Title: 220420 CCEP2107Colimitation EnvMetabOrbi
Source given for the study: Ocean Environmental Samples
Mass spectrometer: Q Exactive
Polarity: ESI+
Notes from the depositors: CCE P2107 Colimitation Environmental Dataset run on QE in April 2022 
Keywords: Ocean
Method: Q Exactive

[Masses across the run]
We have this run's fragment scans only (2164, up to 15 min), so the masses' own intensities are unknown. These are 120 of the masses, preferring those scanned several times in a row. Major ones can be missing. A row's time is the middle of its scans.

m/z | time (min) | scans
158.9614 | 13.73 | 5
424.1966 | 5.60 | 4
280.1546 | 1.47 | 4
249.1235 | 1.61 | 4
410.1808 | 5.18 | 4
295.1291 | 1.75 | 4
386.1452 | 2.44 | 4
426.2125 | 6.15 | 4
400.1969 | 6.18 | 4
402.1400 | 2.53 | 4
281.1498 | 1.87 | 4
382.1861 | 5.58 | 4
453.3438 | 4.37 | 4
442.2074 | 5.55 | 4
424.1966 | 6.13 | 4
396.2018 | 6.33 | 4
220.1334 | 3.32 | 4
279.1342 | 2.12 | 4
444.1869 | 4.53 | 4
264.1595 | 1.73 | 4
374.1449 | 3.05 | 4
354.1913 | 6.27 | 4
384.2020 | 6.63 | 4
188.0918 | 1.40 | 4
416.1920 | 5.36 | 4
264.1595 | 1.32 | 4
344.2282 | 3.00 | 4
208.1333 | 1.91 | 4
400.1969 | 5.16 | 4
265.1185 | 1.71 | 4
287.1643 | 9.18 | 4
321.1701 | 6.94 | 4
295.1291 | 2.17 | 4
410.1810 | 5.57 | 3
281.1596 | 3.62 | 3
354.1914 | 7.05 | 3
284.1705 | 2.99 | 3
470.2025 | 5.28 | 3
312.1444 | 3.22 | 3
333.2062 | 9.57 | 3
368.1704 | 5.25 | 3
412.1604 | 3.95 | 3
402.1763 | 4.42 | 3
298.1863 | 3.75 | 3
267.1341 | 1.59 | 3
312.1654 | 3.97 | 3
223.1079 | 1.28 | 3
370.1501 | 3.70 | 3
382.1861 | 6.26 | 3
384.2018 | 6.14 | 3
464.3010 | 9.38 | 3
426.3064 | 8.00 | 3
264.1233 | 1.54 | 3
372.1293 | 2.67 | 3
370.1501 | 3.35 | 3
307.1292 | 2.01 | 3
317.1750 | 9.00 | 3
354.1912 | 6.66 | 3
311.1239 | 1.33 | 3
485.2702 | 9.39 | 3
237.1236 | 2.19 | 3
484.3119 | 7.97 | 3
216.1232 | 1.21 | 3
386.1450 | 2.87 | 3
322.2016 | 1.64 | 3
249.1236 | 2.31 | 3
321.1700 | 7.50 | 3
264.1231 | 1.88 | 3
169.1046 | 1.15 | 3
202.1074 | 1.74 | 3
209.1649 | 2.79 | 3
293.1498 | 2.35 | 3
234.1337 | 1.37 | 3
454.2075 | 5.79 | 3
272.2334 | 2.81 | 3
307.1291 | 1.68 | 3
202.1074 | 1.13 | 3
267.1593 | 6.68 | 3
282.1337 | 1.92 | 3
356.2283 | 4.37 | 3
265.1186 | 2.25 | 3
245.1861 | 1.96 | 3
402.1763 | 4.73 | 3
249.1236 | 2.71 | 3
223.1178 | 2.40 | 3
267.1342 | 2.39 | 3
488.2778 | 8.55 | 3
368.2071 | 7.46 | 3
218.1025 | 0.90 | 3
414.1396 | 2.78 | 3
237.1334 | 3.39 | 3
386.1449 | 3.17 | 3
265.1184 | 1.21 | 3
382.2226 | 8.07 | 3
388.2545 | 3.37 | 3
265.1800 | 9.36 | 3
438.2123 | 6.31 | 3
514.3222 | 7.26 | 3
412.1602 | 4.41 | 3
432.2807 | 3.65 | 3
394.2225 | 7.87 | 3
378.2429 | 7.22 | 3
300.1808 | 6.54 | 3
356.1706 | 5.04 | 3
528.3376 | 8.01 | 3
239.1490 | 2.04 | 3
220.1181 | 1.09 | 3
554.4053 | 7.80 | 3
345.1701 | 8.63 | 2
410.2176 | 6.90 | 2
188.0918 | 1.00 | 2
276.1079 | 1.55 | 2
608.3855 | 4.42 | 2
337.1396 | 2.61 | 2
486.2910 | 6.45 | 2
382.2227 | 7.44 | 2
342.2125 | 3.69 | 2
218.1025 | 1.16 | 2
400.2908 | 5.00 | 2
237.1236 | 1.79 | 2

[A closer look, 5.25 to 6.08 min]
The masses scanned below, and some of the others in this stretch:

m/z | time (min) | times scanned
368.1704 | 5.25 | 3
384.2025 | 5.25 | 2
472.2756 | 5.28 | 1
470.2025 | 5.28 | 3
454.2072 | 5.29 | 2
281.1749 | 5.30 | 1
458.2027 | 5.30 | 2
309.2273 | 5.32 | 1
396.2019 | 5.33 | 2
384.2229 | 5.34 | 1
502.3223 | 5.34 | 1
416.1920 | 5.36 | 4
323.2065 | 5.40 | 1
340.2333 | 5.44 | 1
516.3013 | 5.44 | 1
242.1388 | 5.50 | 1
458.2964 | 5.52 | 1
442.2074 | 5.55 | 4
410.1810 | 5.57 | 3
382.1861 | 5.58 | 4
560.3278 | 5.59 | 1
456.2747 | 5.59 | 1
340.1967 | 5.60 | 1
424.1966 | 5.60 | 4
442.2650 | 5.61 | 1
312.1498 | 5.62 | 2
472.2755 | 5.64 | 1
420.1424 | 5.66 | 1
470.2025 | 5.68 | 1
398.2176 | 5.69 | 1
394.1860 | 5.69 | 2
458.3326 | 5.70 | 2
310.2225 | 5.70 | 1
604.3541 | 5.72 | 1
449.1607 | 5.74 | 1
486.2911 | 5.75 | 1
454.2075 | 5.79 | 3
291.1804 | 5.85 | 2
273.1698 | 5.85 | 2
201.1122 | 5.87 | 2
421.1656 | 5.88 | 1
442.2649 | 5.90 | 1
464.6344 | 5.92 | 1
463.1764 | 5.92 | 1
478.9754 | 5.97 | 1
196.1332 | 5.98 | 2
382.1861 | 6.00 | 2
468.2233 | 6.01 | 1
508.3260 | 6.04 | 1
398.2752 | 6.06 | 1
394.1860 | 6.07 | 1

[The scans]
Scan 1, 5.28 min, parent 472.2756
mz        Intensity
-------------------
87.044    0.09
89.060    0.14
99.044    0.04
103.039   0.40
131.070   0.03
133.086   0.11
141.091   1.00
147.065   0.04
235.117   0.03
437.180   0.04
C20H42NO11+; most likely C20H38O11 as [M+NH4]+. No structure assigned. Confidence 0.96.
Annotated peaks:
- 87.044 C4H7O2+
- 89.060 C4H9O2+
- 103.039 C4H7O3+
- 133.086 C6H13O3+
- 141.091 C8H13O2+
- 147.065 C6H11O4+

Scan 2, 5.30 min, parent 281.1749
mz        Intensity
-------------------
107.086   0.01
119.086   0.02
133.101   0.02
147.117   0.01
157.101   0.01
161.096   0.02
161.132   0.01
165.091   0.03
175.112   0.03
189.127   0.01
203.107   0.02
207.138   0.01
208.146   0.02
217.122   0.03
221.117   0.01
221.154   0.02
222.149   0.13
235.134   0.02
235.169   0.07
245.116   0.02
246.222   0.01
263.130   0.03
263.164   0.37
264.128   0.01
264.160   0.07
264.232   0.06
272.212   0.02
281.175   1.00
C16H25O4+; most likely C16H24O4 as [M+H]+. No structure assigned. Confidence 0.90.
Annotated peaks:
- 119.086 C9H11+
- 133.101 C10H13+
- 161.096 C11H13O+
- 165.091 C10H13O2+
- 175.112 C12H15O+
- 203.107 C13H15O2+
- 217.122 C14H17O2+
- 221.154 C14H21O2+ loss of C2H4O2
- 235.134 C14H19O3+ loss of C2H6O
- 235.169 C15H23O2+ loss of CH2O2
- 263.164 C16H23O3+ loss of H2O
- 281.175 precursor

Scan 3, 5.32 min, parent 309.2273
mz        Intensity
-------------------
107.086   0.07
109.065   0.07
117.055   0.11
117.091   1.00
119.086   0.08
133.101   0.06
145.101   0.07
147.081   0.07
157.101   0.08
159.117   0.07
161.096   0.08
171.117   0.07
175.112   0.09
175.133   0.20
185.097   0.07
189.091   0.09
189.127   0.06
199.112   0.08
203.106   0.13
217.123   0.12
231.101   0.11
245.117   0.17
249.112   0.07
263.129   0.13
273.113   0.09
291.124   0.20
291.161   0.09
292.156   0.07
C15H33O6+; most likely C15H32O6 as [M+H]+. No structure assigned. Confidence 0.99.
Annotated peaks:
- 107.086 C8H11+
- 109.065 C7H9O+
- 117.055 C5H9O3+
- 117.091 C6H13O2+
- 119.086 C9H11+
- 133.101 C10H13+
- 145.101 C11H13+
- 147.081 C10H11O+
- 157.101 C12H13+
- 159.117 C12H15+
- 161.096 C11H13O+
- 175.133 C9H19O3+

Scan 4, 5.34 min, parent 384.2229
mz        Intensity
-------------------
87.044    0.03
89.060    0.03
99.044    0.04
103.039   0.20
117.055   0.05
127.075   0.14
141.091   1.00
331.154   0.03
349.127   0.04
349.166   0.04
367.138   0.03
C16H34NO9+; most likely C16H30O9 as [M+NH4]+. No structure assigned. Confidence 0.93.
Annotated peaks:
- 99.044 C5H7O2+
- 103.039 C4H7O3+
- 117.055 C5H9O3+
- 127.075 C7H11O2+
- 141.091 C8H13O2+
Candidates for C16H30O9 [M+NH4]+, with the chance of each:
- CC(C)(C)OC(=O)COCCOCCOCCOCCOCC(=O)O, p=10%
- not listed, p=90%

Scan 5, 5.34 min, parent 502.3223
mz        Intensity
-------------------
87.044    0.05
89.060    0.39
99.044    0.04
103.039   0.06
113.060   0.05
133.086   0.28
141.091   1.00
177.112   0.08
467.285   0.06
C22H48NO11+; most likely C22H44O11 as [M+NH4]+. No structure assigned. Confidence 0.98.
Annotated peaks:
- 87.044 C4H7O2+
- 89.060 C4H9O2+
- 103.039 C4H7O3+
- 113.060 C6H9O2+
- 133.086 C6H13O3+
- 141.091 C8H13O2+
- 177.112 C8H17O4+
- 467.285 C22H43O10+ loss of H2O + NH3

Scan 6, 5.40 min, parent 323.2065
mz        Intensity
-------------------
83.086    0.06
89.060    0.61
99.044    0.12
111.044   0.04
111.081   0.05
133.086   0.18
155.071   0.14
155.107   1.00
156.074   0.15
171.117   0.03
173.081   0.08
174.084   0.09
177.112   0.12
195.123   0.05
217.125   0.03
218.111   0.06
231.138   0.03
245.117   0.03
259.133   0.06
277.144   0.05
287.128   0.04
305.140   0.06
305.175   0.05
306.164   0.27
C15H31O7+; most likely C15H30O7 as [M+H]+. No structure assigned. Confidence 0.94.
Annotated peaks:
- 83.086 C6H11+
- 89.060 C4H9O2+
- 99.044 C5H7O2+
- 111.081 C7H11O+
- 133.086 C6H13O3+
- 155.071 C8H11O3+
- 155.107 C9H15O2+
- 173.081 C8H13O4+
- 177.112 C8H17O4+
- 195.123 C8H19O5+

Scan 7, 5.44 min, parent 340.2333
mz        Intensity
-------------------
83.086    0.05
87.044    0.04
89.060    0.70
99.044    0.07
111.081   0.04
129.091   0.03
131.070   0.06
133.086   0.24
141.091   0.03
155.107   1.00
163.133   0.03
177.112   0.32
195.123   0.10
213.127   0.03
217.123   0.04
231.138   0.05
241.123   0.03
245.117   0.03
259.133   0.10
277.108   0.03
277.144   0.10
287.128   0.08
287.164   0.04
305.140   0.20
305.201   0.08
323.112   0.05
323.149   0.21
Elutes with scan 6, and together they fit one molecule, C15H30O7, as [M+H]+ there and [M+NH4]+ here. The ion is then C15H34NO7+.
Annotated peaks:
- 83.086 C6H11+
- 89.060 C4H9O2+
- 99.044 C5H7O2+
- 111.081 C7H11O+
- 131.070 C6H11O3+
- 133.086 C6H13O3+
- 155.107 C9H15O2+
- 177.112 C8H17O4+
- 195.123 C8H19O5+

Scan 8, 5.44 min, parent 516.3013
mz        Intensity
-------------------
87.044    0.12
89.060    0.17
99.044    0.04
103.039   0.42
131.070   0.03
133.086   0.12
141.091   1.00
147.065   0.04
C22H46NO12+; most likely C22H42O12 as [M+NH4]+. No structure assigned. Confidence 0.95.
Annotated peaks:
- 87.044 C4H7O2+
- 89.060 C4H9O2+
- 99.044 C5H7O2+
- 103.039 C4H7O3+
- 133.086 C6H13O3+
- 141.091 C8H13O2+
- 147.065 C6H11O4+

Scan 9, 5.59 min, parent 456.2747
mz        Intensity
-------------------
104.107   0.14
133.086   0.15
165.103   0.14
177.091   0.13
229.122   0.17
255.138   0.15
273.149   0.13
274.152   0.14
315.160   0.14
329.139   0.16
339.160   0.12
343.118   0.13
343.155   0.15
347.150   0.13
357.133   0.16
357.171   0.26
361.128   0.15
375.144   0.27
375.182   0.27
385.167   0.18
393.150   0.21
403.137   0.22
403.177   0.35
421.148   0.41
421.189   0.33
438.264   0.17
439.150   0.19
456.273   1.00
Ion formula C27H38NO5+; adduct and structure open.

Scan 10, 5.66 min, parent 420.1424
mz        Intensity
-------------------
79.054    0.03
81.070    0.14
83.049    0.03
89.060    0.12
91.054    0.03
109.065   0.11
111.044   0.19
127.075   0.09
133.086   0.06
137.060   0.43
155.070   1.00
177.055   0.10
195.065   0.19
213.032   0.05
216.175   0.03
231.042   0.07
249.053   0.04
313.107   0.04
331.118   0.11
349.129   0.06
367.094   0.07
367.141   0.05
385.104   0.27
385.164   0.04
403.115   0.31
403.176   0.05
Ion formula probably C19H27KNO7+. This ion alone may not settle the call. Confidence 0.76.
Annotated peaks:
- 81.070 C6H9+
- 89.060 C4H9O2+
- 109.065 C7H9O+
- 111.044 C6H7O2+
- 127.075 C7H11O2+
- 133.086 C6H13O3+
- 137.060 C8H9O2+
- 155.070 C8H11O3+
- 177.055 C10H9O3+
- 195.065 C10H11O4+
- 213.032 C11H10KO2+
- 231.042 C11H12KO3+
- 313.107 C18H17O5+
- 331.118 C18H19O6+
- 349.129 C18H21O7+
- 367.094 C19H20KO5+ loss of 2 H2O + NH3
- 385.104 C19H22KO6+ loss of H2O + NH3
- 403.115 C19H24KO7+ loss of NH3

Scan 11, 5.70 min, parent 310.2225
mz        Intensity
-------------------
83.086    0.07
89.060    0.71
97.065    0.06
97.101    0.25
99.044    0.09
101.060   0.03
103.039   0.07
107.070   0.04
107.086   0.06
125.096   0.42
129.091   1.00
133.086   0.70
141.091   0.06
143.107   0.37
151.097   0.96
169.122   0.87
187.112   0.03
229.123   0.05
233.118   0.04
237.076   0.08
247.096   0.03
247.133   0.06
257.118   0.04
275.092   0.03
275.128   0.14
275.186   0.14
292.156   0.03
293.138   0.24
C14H32NO6+; most likely C14H28O6 as [M+NH4]+. No structure assigned. Confidence 1.00.
Annotated peaks:
- 83.086 C6H11+
- 89.060 C4H9O2+
- 97.065 C6H9O+
- 97.101 C7H13+
- 99.044 C5H7O2+
- 103.039 C4H7O3+
- 107.086 C8H11+
- 125.096 C8H13O+
- 129.091 C7H13O2+
- 133.086 C6H13O3+
- 141.091 C8H13O2+
- 143.107 C8H15O2+
- 151.097 C6H15O4+
- 169.122 C10H17O2+
- 275.186 C14H27O5+ loss of H2O + NH3

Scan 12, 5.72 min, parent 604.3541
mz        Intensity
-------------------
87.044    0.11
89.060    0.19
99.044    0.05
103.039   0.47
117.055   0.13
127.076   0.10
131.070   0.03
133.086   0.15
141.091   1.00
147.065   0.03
C26H54NO14+; most likely C26H50O14 as [M+NH4]+. No structure assigned. Confidence 0.99.
Annotated peaks:
- 87.044 C4H7O2+
- 89.060 C4H9O2+
- 99.044 C5H7O2+
- 103.039 C4H7O3+
- 117.055 C5H9O3+
- 127.076 C7H11O2+
- 133.086 C6H13O3+
- 141.091 C8H13O2+

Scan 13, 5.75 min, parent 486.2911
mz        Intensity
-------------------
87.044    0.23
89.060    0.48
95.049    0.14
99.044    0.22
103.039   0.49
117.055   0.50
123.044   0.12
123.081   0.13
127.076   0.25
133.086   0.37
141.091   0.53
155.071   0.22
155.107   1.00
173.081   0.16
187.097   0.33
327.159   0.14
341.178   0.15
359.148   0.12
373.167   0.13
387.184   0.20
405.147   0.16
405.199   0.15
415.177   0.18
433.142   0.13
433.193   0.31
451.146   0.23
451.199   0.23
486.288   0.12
C21H44NO11+; most likely C21H40O11 as [M+NH4]+. No structure assigned. Confidence 0.90.
Annotated peaks:
- 87.044 C4H7O2+
- 89.060 C4H9O2+
- 95.049 C6H7O+
- 99.044 C5H7O2+
- 103.039 C4H7O3+
- 117.055 C5H9O3+
- 123.044 C7H7O2+
- 123.081 C8H11O+
- 127.076 C7H11O2+
- 133.086 C6H13O3+
- 141.091 C8H13O2+
- 155.071 C8H11O3+
- 155.107 C9H15O2+
- 173.081 C8H13O4+
- 187.097 C9H15O4+
- 486.288 precursor

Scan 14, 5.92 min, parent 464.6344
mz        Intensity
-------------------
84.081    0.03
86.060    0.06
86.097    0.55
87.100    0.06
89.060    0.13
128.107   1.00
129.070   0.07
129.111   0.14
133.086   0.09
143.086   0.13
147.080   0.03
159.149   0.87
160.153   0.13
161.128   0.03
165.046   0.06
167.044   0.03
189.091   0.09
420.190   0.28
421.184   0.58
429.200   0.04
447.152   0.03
Fragments with one fitting formula: 159.149 C8H19N2O+, 143.086 C11H11+, 133.086 C6H13O3+, 129.070 C10H9+, 128.107 C7H14NO+, 89.060 C4H9O2+, 86.097 C5H12N+, 86.060 C4H8NO+. Commonly read as 86.097 (leucine or isoleucine immonium), though other structures fit.

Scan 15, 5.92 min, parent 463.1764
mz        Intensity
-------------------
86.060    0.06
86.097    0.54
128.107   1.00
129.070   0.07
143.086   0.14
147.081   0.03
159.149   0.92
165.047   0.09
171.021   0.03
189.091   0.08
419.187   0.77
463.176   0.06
Ion formula probably C21H33Cl2N2O5+. Confidence 0.72.
Annotated peaks:
- 86.060 C4H8NO+
- 86.097 C5H12N+
- 128.107 C7H14NO+
- 129.070 C10H9+
- 143.086 C11H11+
- 159.149 C8H19N2O+
- 165.047 C10H10Cl+
- 189.091 C12H13O2+
- 419.187 C20H33Cl2N2O3+ loss of CO2
- 463.176 precursor

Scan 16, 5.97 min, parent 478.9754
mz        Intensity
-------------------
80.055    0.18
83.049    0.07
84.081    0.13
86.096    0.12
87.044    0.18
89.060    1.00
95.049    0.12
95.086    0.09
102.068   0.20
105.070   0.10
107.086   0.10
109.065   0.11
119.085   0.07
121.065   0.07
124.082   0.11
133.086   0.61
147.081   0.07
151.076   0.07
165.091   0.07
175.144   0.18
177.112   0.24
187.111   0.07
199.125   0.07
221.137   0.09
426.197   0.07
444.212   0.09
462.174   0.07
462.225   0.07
Fragments with one fitting formula: 151.076 C9H11O2+, 133.086 C6H13O3+, 121.065 C8H9O+, 119.085 C9H11+, 109.065 C7H9O+, 107.086 C8H11+, 105.070 C8H9+, 95.086 C7H11+, 95.049 C6H7O+, 89.060 C4H9O2+, 87.044 C4H7O2+, 86.096 C5H12N+, 84.081 C5H10N+, 83.049 C5H7O+. Commonly read as 133.086 (polyethylene glycol unit), 89.060 (polyethylene glycol unit), though other structures fit.

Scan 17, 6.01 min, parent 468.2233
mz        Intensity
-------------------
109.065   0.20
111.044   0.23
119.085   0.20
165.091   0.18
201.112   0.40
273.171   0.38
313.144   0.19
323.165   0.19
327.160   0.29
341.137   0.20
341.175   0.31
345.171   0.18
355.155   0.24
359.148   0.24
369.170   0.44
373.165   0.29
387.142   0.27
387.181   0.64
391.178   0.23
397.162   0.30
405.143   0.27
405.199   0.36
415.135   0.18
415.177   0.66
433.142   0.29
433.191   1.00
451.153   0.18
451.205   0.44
C23H34NO9+; most likely C23H30O9 as [M+NH4]+. No structure assigned. Confidence 0.92.
Annotated peaks:
- 109.065 C7H9O+
- 111.044 C6H7O2+
- 119.085 C9H11+
- 165.091 C10H13O2+
- 201.112 C10H17O4+
- 273.171 C14H25O5+
- 323.165 C21H23O3+
- 327.160 C20H23O4+
- 341.175 C21H25O4+
- 345.171 C20H25O5+
- 355.155 C21H23O5+
- 369.170 C22H25O5+
- 373.165 C21H25O6+
- 387.181 C22H27O6+

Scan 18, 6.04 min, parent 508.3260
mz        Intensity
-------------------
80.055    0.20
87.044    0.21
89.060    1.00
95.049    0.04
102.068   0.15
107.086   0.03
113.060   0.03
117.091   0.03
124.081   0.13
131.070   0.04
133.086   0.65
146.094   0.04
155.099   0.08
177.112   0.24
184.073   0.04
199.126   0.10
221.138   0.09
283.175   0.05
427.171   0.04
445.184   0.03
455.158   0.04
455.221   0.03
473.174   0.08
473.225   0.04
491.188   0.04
Ion formula probably C28H46NO7+. This scan alone may not settle the call. Confidence 0.57.
Annotated peaks:
- 87.044 C4H7O2+
- 131.070 C6H11O3+
- 283.175 C12H27O7+

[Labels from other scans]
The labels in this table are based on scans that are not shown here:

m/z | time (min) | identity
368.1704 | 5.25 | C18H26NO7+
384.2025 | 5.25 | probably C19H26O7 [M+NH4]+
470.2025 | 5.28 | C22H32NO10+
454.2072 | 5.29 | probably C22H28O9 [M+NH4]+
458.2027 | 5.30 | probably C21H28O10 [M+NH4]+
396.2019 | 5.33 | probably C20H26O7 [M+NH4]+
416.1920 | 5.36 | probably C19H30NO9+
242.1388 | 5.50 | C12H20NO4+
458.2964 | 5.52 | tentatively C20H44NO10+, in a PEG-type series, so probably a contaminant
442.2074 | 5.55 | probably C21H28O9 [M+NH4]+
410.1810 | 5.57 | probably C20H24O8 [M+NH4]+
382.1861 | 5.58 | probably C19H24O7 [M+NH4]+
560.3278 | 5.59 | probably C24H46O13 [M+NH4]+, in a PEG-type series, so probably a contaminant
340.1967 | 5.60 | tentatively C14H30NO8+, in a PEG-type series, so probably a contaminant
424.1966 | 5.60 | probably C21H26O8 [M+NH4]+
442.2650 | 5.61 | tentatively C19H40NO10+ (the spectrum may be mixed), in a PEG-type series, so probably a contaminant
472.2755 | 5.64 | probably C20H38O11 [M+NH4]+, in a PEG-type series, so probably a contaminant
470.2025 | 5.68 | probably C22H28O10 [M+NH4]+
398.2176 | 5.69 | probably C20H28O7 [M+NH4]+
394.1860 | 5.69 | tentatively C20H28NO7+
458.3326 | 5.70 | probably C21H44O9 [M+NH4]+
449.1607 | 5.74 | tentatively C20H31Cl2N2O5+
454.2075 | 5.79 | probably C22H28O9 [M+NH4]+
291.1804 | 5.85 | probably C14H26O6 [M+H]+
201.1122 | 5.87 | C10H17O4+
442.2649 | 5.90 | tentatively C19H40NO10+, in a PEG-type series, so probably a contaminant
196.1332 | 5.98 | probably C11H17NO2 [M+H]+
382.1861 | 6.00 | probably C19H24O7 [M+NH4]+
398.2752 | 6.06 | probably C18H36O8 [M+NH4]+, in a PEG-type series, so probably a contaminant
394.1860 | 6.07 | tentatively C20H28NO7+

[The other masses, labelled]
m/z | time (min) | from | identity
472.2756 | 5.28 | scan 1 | probably C20H38O11 [M+NH4]+, in a PEG-type series, so probably a contaminant
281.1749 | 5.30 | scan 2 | probably C16H24O4 [M+H]+
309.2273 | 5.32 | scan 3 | probably C15H32O6 [M+H]+
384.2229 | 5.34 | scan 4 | probably C16H30O9 [M+NH4]+, in a PEG-type series, so probably a contaminant
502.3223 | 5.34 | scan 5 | probably C22H44O11 [M+NH4]+, in a PEG-type series, so probably a contaminant
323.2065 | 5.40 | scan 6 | probably C15H30O7 [M+H]+
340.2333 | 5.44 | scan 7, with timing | probably [M+NH4]+ of the molecule that gives 323.2065 (C15H30O7)
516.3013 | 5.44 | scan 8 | probably C22H42O12 [M+NH4]+, in a PEG-type series, so probably a contaminant
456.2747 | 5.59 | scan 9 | probably C27H38NO5+
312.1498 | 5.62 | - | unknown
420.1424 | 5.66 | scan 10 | tentatively C19H27KNO7+
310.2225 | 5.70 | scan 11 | probably C14H28O6 [M+NH4]+, in a PEG-type series, so probably a contaminant
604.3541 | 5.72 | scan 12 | probably C26H50O14 [M+NH4]+, in a PEG-type series, so probably a contaminant
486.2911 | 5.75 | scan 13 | probably C21H40O11 [M+NH4]+, in a PEG-type series, so probably a contaminant
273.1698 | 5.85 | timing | probably [M+H-H2O]+ of the molecule that gives 291.1804 (C14H26O6)
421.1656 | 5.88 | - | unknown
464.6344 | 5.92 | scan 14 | unknown
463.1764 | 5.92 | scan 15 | tentatively C21H33Cl2N2O5+
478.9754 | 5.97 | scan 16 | unknown
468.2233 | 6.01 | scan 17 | probably C23H30O9 [M+NH4]+
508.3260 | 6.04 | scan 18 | tentatively C28H46NO7+

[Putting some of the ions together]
- At 5.40 min, 2 masses probably come from one molecule, C15H30O7: 323.2065 [M+H]+ and 340.2333 [M+NH4]+.
- At 5.85 min, 2 masses probably come from one molecule, C14H26O6: 291.1804 [M+H]+ and 273.1698 [M+H-H2O]+.